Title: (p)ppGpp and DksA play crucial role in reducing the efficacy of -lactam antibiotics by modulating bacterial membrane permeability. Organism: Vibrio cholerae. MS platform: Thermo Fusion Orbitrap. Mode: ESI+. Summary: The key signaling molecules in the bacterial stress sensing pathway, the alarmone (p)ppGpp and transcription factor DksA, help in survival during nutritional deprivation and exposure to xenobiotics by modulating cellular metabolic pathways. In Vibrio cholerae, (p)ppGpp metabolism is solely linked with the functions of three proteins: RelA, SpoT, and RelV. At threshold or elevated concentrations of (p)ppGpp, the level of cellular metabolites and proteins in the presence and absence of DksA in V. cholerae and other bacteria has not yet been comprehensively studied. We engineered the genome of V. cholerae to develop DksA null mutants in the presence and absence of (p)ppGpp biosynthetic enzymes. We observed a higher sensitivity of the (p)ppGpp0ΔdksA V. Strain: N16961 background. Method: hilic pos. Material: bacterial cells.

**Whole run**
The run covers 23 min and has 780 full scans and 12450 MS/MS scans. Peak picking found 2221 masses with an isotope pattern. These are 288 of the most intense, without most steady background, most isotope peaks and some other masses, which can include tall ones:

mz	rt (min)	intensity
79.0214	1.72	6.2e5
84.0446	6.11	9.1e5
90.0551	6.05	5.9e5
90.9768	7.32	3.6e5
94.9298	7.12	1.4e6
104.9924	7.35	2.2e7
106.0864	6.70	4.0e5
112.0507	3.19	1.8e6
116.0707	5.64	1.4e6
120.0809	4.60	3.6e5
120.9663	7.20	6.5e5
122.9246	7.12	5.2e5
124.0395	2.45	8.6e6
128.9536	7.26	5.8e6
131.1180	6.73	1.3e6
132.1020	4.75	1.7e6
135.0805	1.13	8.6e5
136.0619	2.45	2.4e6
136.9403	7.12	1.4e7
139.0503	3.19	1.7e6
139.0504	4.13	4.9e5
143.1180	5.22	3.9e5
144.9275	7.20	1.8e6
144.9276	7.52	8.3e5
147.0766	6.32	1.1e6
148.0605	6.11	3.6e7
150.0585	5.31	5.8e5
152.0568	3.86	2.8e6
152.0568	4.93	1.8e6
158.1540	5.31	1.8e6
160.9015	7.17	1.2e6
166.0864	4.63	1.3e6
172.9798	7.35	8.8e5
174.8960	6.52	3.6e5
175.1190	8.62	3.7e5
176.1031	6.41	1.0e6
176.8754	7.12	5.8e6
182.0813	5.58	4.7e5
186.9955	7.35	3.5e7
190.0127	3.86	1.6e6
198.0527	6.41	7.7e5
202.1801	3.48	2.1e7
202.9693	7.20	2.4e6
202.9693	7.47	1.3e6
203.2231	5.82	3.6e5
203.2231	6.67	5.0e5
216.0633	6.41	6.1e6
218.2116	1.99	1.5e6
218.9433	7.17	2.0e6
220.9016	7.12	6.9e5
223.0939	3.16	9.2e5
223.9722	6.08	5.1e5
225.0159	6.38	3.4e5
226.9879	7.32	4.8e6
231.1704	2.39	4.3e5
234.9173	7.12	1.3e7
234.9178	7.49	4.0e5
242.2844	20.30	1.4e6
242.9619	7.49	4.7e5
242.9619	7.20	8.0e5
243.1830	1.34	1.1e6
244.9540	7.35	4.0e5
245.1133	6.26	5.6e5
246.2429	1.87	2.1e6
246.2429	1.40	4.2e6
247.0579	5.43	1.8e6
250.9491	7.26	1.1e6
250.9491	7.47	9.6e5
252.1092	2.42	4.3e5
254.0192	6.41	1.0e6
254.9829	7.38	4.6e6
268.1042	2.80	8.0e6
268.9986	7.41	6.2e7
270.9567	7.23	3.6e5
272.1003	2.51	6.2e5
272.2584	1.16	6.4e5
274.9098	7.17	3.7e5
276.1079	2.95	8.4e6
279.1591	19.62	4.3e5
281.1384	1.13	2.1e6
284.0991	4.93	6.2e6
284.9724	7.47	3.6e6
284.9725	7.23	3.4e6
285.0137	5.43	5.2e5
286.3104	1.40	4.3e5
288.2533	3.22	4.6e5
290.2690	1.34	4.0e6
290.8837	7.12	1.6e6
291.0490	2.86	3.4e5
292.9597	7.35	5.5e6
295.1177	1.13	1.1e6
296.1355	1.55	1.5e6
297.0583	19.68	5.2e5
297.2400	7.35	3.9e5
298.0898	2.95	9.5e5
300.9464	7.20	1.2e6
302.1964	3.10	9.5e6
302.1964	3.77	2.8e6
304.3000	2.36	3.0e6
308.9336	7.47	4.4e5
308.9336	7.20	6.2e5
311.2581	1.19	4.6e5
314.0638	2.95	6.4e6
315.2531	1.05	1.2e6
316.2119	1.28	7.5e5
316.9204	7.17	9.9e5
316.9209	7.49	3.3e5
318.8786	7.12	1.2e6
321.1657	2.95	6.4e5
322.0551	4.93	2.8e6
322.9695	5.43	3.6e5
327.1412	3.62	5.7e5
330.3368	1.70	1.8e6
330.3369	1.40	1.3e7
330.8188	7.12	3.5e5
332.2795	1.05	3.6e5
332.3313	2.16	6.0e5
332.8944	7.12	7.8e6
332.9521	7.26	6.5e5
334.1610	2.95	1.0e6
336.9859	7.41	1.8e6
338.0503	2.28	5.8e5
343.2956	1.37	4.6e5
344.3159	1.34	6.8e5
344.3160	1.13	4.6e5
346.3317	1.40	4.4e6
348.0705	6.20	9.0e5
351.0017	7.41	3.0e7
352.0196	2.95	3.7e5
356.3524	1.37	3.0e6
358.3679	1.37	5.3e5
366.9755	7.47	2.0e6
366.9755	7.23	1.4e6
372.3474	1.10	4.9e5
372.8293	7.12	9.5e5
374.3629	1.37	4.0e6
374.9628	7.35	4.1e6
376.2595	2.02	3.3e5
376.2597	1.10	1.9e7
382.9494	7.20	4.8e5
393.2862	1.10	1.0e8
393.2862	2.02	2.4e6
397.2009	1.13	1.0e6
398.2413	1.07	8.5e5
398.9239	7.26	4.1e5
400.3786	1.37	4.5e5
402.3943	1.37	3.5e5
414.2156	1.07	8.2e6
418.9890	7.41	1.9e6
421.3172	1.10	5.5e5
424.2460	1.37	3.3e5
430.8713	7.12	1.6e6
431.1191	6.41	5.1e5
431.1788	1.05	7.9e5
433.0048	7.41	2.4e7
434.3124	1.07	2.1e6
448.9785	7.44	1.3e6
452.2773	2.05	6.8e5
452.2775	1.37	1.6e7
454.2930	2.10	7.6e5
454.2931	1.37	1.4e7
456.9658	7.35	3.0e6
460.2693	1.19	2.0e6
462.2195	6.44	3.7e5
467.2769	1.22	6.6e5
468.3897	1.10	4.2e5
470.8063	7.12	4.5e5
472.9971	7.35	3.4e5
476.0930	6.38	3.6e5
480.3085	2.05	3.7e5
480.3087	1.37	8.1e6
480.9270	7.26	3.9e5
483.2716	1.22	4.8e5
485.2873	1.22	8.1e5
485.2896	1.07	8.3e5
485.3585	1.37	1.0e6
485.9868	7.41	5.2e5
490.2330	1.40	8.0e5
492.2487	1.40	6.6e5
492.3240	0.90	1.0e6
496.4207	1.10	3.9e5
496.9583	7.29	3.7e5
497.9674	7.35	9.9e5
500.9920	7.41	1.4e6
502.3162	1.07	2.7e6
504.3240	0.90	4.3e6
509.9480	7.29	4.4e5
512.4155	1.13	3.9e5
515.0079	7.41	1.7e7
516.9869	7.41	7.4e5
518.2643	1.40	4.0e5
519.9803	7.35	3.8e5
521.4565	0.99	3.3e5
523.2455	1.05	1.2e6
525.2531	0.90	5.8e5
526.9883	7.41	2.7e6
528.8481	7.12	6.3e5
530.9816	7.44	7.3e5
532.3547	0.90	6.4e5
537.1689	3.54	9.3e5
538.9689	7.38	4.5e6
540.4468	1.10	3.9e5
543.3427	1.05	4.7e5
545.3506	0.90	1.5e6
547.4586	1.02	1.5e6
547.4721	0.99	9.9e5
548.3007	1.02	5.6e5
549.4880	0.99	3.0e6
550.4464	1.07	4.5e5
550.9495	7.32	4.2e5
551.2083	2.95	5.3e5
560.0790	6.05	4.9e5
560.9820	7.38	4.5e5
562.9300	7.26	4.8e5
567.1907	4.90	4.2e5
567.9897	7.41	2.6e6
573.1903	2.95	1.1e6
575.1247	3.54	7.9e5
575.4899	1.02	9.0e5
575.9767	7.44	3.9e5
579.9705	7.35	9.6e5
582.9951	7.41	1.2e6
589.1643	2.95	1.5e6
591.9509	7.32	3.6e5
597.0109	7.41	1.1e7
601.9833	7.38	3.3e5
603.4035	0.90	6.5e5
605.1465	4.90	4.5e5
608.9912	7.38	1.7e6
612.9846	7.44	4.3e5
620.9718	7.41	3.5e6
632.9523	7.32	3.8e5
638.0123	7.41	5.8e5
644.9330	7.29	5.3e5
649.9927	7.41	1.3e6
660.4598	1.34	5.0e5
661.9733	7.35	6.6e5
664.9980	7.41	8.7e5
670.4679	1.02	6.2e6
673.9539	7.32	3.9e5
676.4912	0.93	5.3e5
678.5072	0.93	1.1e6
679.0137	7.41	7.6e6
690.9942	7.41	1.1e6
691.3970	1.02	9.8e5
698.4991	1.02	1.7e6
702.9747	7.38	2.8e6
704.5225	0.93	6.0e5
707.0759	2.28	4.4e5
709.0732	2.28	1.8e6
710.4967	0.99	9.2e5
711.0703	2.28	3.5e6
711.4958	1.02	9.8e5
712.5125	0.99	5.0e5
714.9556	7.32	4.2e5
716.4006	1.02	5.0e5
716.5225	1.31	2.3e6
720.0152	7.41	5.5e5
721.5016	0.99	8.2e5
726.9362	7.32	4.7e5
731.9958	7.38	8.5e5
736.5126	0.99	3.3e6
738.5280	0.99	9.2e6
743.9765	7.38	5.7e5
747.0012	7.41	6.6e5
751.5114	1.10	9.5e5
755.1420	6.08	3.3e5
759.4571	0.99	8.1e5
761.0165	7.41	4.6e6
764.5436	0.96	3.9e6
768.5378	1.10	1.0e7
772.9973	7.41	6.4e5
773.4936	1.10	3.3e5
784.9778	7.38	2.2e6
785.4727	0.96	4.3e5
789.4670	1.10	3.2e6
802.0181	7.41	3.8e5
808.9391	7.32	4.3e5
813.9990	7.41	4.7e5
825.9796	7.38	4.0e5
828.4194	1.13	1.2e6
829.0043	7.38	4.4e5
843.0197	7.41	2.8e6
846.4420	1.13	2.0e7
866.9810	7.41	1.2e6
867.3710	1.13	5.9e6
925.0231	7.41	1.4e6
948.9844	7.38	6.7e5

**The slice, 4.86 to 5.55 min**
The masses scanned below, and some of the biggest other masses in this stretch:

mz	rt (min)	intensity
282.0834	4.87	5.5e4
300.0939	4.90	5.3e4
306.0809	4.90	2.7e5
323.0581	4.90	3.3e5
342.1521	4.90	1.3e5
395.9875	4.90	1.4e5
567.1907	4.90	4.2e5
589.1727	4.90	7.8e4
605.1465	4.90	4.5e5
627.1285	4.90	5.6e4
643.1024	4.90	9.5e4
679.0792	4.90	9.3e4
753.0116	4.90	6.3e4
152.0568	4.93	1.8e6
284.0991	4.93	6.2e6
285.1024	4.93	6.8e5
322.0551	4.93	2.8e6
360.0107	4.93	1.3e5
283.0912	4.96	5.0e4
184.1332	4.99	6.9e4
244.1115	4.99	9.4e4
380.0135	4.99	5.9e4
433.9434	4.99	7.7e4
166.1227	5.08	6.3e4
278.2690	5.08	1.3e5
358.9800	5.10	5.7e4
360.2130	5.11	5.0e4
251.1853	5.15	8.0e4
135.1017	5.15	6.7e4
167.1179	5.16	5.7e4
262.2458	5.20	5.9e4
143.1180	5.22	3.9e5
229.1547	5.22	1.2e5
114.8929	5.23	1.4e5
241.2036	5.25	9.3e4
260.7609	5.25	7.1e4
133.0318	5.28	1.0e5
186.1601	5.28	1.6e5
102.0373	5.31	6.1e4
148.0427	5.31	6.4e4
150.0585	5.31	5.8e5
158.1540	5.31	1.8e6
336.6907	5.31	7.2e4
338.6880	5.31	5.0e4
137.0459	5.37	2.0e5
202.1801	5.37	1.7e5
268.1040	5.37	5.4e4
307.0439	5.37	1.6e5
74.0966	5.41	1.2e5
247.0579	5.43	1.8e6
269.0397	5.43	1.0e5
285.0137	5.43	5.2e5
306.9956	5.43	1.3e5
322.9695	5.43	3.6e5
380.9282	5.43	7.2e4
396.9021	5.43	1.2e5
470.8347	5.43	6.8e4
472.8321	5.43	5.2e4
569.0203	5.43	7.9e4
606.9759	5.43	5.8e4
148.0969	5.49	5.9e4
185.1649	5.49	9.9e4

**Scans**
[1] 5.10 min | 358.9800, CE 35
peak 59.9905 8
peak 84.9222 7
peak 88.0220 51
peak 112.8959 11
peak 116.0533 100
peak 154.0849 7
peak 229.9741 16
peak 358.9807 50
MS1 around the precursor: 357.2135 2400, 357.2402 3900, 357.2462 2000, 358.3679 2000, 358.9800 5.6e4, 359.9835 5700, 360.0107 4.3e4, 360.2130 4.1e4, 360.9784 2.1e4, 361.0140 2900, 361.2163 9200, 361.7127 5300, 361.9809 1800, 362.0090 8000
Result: Reads as aluminium adduct ion (AlC15H8O7S+).

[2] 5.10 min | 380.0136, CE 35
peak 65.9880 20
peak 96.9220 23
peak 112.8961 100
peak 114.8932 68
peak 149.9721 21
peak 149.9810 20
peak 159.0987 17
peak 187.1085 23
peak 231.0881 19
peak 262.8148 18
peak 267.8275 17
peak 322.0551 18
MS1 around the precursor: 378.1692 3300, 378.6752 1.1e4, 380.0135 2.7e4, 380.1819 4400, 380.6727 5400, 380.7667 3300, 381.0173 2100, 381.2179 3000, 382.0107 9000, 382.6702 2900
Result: Reads as inorganic or metal-containing ion.

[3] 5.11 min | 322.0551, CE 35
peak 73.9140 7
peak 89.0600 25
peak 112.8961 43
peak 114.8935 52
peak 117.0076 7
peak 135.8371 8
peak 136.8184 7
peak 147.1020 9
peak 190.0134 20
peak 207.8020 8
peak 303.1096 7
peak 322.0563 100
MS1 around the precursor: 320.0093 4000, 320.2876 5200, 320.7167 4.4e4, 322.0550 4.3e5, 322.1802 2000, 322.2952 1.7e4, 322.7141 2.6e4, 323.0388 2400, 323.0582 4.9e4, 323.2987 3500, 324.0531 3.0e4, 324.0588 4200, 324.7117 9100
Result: The ion is C10H13KN5O5+. Another ion of the same compound would help confirm this.

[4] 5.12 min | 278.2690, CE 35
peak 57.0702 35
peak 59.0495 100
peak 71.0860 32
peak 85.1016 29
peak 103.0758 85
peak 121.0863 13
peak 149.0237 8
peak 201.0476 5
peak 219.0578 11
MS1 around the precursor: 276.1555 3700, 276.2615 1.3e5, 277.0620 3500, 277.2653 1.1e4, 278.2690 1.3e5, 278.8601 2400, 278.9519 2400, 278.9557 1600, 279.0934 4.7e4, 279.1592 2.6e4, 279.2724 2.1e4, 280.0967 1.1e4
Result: [M+NH4]+ of C15H32O3; a weak lead is 1-[2-(2-methoxyethoxy)ethoxy]decane, CCCCCCCCCCOCCOCCOC or something close to it. Likely class: Organooxygen compounds.

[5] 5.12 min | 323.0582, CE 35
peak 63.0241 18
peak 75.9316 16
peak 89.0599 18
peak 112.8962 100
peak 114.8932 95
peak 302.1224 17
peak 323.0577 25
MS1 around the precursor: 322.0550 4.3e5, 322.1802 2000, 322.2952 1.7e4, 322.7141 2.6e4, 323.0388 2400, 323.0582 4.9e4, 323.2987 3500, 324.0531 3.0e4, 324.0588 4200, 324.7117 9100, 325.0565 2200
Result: Reads as inorganic or metal-containing ion. This scan alone may not settle the call.

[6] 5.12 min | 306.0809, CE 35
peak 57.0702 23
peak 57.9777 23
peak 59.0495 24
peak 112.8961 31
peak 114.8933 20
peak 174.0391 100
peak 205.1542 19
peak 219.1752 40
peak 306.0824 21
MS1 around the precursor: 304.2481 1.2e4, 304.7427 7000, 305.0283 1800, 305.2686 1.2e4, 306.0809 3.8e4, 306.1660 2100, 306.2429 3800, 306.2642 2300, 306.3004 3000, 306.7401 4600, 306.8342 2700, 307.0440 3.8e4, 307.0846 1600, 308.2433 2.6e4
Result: Elutes with scan 3, and the two masses fit one molecule, C10H13N5O5, as [M+K]+ there and [M+Na]+ here. So this ion is probably C10H13N5NaO5+.
Chance of each structure for C10H13N5O5 [M+Na]+: Guanosine, Nc1nc2c(ncn2C2OC(CO)C(O)C2O)c(=O)[nH]1: 0.21; Crotonoside, Nc1nc(O)nc2c1ncn2C1OC(CO)C(O)C1O: 0.04; 9-pentofuranosyl-9H-purin-6-amine 1-oxide, N=c1c2ncn(C3OC(CO)C(O)C3O)c2ncn1O: 0.03; other: 0.72

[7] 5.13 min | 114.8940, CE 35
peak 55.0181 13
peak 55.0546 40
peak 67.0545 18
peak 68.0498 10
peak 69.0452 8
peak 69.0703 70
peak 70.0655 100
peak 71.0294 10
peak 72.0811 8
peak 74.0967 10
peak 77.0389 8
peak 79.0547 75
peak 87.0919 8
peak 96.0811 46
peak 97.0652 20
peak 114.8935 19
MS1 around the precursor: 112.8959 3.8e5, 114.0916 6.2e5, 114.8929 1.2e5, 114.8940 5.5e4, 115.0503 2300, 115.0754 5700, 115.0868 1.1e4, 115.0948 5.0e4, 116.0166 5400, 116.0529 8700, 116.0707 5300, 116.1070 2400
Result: Not annotated. The spectrum may be mixed.

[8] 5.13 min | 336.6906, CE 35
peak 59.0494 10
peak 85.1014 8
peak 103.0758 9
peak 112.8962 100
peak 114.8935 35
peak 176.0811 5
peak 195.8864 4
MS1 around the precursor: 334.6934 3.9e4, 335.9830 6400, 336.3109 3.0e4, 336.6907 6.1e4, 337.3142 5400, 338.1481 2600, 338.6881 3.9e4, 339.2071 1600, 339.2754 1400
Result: Reads as inorganic or metal-containing ion.

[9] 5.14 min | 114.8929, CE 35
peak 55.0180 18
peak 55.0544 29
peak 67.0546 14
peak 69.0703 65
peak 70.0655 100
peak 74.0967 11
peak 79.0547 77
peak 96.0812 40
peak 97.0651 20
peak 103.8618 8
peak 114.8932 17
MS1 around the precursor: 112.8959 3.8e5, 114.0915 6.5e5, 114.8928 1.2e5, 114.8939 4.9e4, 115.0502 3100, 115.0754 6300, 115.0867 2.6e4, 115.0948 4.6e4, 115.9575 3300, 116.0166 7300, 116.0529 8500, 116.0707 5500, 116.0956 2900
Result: Unknown. The spectrum may be mixed.

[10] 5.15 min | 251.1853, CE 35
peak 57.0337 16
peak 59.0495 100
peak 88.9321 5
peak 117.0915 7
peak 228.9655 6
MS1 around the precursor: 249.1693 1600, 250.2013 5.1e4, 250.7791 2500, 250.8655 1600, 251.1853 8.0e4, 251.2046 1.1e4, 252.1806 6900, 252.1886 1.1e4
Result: [M+H]+ of C12H26O5; best candidate, uncertain: Tetrapropylene glycol, CC(O)COC(C)COC(C)COC(C)CO.
Chance of each structure for C12H26O5 [M+H]+: Tetrapropylene glycol, CC(O)COC(C)COC(C)COC(C)CO: 0.52; CC(O)COC(C)COCC(C)OCC(C)O: 0.06; 1-[2-[2-(2-hydroxypropoxy)propoxy]propoxy]propan-2-ol, CC(O)COCC(C)OCC(C)OCC(C)O: 0.05; CC(O)COCC(C)OC(C)COCC(C)O: 0.05; 3-[3-[3-(3-hydroxypropoxy)propoxy]propoxy]propan-1-ol, OCCCOCCCOCCCOCCCO: 0.05; other: 0.27

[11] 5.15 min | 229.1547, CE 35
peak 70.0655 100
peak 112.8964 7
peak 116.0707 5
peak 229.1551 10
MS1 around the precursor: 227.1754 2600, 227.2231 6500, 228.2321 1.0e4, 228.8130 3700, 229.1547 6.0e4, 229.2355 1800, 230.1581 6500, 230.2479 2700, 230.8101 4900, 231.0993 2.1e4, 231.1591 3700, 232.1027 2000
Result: Ion formula probably C11H21N2O3+. Likely class: Carboxylic acids and derivatives.
Chance of each structure for C11H20N2O3 [M+H]+: Pro-ile, CCC(C)C(NC(=O)C1CCCN1)C(=O)O: 0.30; other: 0.70

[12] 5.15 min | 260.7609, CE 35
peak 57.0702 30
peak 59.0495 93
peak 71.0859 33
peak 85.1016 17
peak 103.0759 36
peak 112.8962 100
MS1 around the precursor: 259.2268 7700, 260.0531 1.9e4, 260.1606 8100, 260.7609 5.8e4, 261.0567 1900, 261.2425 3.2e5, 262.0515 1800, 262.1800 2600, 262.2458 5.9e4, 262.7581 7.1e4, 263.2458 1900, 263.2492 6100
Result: Unknown. The spectrum may be mixed.

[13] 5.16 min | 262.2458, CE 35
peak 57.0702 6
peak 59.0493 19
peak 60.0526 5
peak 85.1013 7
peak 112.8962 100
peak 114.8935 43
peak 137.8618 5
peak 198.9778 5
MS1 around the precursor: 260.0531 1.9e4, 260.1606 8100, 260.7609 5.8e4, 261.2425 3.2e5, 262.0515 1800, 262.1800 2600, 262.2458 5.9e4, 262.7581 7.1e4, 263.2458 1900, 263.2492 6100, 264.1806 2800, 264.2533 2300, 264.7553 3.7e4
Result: The ion is C15H33O3+. The selected precursor is its M+1 isotope peak. The spectrum may be mixed.

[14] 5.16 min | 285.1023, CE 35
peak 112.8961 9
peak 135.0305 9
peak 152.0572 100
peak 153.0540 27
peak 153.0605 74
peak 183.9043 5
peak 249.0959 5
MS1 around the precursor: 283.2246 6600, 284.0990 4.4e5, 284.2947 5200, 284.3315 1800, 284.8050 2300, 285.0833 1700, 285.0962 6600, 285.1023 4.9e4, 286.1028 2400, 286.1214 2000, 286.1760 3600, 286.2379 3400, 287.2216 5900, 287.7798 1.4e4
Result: Ion C10H14N5O5+, likely [M+H]+ of C10H13N5O5; structure open. The selected precursor is its M+1 isotope peak.

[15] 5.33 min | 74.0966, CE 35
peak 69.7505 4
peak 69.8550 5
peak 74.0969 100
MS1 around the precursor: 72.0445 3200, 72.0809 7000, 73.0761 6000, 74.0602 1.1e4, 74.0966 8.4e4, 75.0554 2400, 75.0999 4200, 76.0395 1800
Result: The ion is C4H12N+. This scan alone may not settle the call.

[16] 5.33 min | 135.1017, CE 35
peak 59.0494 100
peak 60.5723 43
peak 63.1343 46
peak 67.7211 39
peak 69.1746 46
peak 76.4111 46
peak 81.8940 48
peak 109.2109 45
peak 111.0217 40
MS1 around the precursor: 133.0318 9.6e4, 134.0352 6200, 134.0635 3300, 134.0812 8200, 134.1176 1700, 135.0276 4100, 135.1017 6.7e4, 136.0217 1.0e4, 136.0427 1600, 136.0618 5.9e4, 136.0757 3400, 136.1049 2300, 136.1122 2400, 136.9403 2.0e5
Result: Ion C6H15O3+, likely [M+H]+ of C6H14O3; structure open. Much of the strong signal is not assigned to this ion.

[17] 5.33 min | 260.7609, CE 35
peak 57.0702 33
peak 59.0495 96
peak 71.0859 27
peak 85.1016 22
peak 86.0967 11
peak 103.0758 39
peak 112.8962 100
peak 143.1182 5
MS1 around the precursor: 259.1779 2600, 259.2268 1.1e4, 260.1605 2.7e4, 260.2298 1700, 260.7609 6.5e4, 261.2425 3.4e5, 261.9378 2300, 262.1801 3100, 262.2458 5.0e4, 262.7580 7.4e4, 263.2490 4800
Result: Not annotated. The spectrum may be mixed.

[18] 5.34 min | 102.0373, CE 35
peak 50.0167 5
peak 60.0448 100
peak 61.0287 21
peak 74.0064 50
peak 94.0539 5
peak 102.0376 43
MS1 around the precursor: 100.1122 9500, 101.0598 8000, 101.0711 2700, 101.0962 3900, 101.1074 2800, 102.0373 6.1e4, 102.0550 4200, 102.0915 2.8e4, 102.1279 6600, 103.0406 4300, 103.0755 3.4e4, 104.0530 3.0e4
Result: Precursor loses C2H4 to 74.0064.

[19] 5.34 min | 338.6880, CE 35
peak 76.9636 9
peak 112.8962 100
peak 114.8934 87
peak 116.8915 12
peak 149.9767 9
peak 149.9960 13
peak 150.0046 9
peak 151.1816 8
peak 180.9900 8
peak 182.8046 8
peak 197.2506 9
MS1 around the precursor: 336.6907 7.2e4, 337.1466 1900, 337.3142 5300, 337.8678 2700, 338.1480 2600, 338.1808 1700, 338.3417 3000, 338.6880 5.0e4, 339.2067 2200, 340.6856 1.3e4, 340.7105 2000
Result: Reads as inorganic or metal-containing ion. This scan alone may not settle the call.

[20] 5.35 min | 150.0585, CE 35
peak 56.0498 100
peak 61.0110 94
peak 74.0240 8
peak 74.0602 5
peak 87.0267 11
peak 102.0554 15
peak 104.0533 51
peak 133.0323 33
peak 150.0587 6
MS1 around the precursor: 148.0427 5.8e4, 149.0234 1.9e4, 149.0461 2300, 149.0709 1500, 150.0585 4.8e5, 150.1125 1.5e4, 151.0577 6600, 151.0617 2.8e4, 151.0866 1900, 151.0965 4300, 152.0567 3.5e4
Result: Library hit: Methionine; C5H11NO2S; [M+H]+; CSCCC(N)C(=O)O.

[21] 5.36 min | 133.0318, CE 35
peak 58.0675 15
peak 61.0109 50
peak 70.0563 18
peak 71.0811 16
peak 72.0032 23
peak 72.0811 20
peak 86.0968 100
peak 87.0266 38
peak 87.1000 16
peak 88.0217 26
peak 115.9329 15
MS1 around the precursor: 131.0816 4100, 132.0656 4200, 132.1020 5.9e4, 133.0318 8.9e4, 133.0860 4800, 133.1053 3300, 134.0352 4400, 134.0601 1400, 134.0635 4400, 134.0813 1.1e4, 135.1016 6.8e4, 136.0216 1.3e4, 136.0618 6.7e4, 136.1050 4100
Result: Comes out with scan 20, and together they fit one molecule, C5H11NO2S, as [M+H]+ there and [M+H-NH3]+ here. From this scan alone: Precursor loses CH2O2 to 87.0266.

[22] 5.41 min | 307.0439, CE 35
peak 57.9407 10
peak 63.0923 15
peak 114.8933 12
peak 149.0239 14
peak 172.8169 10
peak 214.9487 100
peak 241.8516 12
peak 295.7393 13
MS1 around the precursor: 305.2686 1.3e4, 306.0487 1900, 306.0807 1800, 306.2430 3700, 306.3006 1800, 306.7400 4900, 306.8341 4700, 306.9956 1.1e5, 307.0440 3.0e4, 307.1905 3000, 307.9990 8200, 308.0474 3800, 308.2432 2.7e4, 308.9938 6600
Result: Reads as inorganic or metal-containing ion. The spectrum may be mixed.

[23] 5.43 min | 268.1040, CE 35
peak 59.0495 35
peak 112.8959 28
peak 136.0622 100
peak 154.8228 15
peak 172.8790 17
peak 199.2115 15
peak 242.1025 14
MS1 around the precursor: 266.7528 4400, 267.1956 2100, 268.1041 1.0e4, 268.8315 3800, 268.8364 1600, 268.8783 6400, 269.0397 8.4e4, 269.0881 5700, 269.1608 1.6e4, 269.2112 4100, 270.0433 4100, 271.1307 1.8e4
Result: Ion formula probably C10H14N5O4+.
Chance of each structure for C10H13N5O4 [M+H]+: 2-(hydroxymethyl)-5-(2-imino-1H-purin-9-yl)oxolane-3,4-diol, N=c1nc2c(c[nH]1)ncn2C1OC(CO)C(O)C1O: 0.14; Adenosine, Nc1ncnc2c1ncn2C1OC(CO)C(O)C1O: 0.04; other: 0.82

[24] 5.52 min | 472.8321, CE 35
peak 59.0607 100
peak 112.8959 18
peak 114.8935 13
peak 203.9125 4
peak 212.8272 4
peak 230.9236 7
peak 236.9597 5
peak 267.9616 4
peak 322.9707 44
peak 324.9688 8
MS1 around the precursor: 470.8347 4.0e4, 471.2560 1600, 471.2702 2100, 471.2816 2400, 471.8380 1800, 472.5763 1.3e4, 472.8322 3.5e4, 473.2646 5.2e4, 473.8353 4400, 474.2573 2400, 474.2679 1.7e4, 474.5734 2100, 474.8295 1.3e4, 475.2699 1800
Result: Reads as inorganic or metal-containing ion. The spectrum may be mixed.

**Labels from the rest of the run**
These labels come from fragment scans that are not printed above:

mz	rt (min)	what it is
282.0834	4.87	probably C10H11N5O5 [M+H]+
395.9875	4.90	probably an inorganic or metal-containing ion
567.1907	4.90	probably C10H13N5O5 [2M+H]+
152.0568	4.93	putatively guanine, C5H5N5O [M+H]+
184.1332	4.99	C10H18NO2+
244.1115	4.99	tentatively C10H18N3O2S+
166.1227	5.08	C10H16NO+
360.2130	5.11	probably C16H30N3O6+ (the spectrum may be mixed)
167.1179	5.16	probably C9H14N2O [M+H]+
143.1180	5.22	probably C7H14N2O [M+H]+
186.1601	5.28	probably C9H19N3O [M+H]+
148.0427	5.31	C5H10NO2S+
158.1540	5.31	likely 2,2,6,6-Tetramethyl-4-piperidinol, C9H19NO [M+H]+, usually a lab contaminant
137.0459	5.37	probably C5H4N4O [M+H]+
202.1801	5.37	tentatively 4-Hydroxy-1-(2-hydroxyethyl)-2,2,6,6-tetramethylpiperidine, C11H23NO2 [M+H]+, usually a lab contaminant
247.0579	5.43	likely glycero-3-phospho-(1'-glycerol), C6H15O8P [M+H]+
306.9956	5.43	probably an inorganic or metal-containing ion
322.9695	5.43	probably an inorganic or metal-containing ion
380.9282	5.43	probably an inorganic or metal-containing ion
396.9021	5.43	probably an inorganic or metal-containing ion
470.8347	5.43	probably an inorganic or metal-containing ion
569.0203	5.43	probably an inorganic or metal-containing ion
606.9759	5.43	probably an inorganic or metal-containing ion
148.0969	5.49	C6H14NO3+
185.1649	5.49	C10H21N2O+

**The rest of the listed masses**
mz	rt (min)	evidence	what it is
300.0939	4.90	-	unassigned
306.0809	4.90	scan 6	probably C10H13N5O5 [M+Na]+
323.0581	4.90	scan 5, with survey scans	probably an isotope peak of 322.0551
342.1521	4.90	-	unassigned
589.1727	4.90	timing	probably [2M+Na]+ of the molecule that gives 306.0809 (C10H13N5O5)
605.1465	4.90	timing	probably [2M+K]+ of the molecule that gives 306.0809 (C10H13N5O5)
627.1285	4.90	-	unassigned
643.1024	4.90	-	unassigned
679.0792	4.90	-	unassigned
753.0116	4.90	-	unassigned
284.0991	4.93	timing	probably [M+H]+ of the molecule that gives 306.0809 (C10H13N5O5)
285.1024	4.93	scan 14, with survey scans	probably an isotope peak of 284.0991
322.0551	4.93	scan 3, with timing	probably [M+K]+ of the molecule that gives 306.0809 (C10H13N5O5)
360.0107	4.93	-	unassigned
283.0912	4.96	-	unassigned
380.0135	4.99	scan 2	probably an inorganic or metal-containing ion
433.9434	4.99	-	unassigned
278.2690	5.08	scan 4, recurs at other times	tentatively 1-[2-(2-methoxyethoxy)ethoxy]decane or an isomer, C15H32O3 [M+NH4]+, usually a lab contaminant (perhaps background, or a peak's tail)
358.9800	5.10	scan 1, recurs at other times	probably an aluminium adduct ion (perhaps background, or a peak's tail)
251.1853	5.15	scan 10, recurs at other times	tentatively Tetrapropylene glycol, C12H26O5 [M+H]+, usually a lab contaminant (perhaps background, or a peak's tail)
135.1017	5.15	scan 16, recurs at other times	probably C6H14O3 [M+H]+ (the spectrum may be mixed) (perhaps background, or a peak's tail)
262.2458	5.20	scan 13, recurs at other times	perhaps an isotope peak of C15H33O3+ (perhaps background, or a peak's tail)
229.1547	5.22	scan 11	tentatively C11H21N2O3+
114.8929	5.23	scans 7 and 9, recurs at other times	unassigned (perhaps background, or a peak's tail)
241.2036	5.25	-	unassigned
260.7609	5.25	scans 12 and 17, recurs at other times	unassigned (perhaps background, or a peak's tail)
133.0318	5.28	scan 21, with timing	probably [M+H-NH3]+ of the molecule that gives 150.0585 (putatively Methionine)
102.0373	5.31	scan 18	unassigned
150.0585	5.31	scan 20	putatively Methionine, C5H11NO2S [M+H]+
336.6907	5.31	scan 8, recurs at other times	probably an inorganic or metal-containing ion (perhaps background, or a peak's tail)
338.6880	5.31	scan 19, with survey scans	probably an isotope peak of 336.6907
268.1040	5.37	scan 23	tentatively C10H14N5O4+
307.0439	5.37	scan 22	probably an inorganic or metal-containing ion
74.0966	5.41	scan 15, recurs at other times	probably C4H12N+ (perhaps background, or a peak's tail)
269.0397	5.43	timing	probably [M+Na]+ of the molecule that gives 247.0579 (likely glycero-3-phospho-(1'-glycerol))
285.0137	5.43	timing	probably [M+K]+ of the molecule that gives 247.0579 (likely glycero-3-phospho-(1'-glycerol))
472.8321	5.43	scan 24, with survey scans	probably an isotope peak of 470.8347

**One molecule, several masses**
- At 4.90 min, 5 masses probably come from one molecule, C10H13N5O5: 306.0809 [M+Na]+, 284.0991 [M+H]+, 322.0551 [M+K]+, 589.1727 [2M+Na]+ and 605.1465 [2M+K]+.
- At 5.31 min, 2 masses probably come from one molecule, putatively Methionine (C5H11NO2S): 150.0585 [M+H]+ and 133.0318 [M+H-NH3]+.
- At 5.43 min, 3 masses probably come from one molecule, likely glycero-3-phospho-(1'-glycerol) (C6H15O8P): 247.0579 [M+H]+, 269.0397 [M+Na]+ and 285.0137 [M+K]+.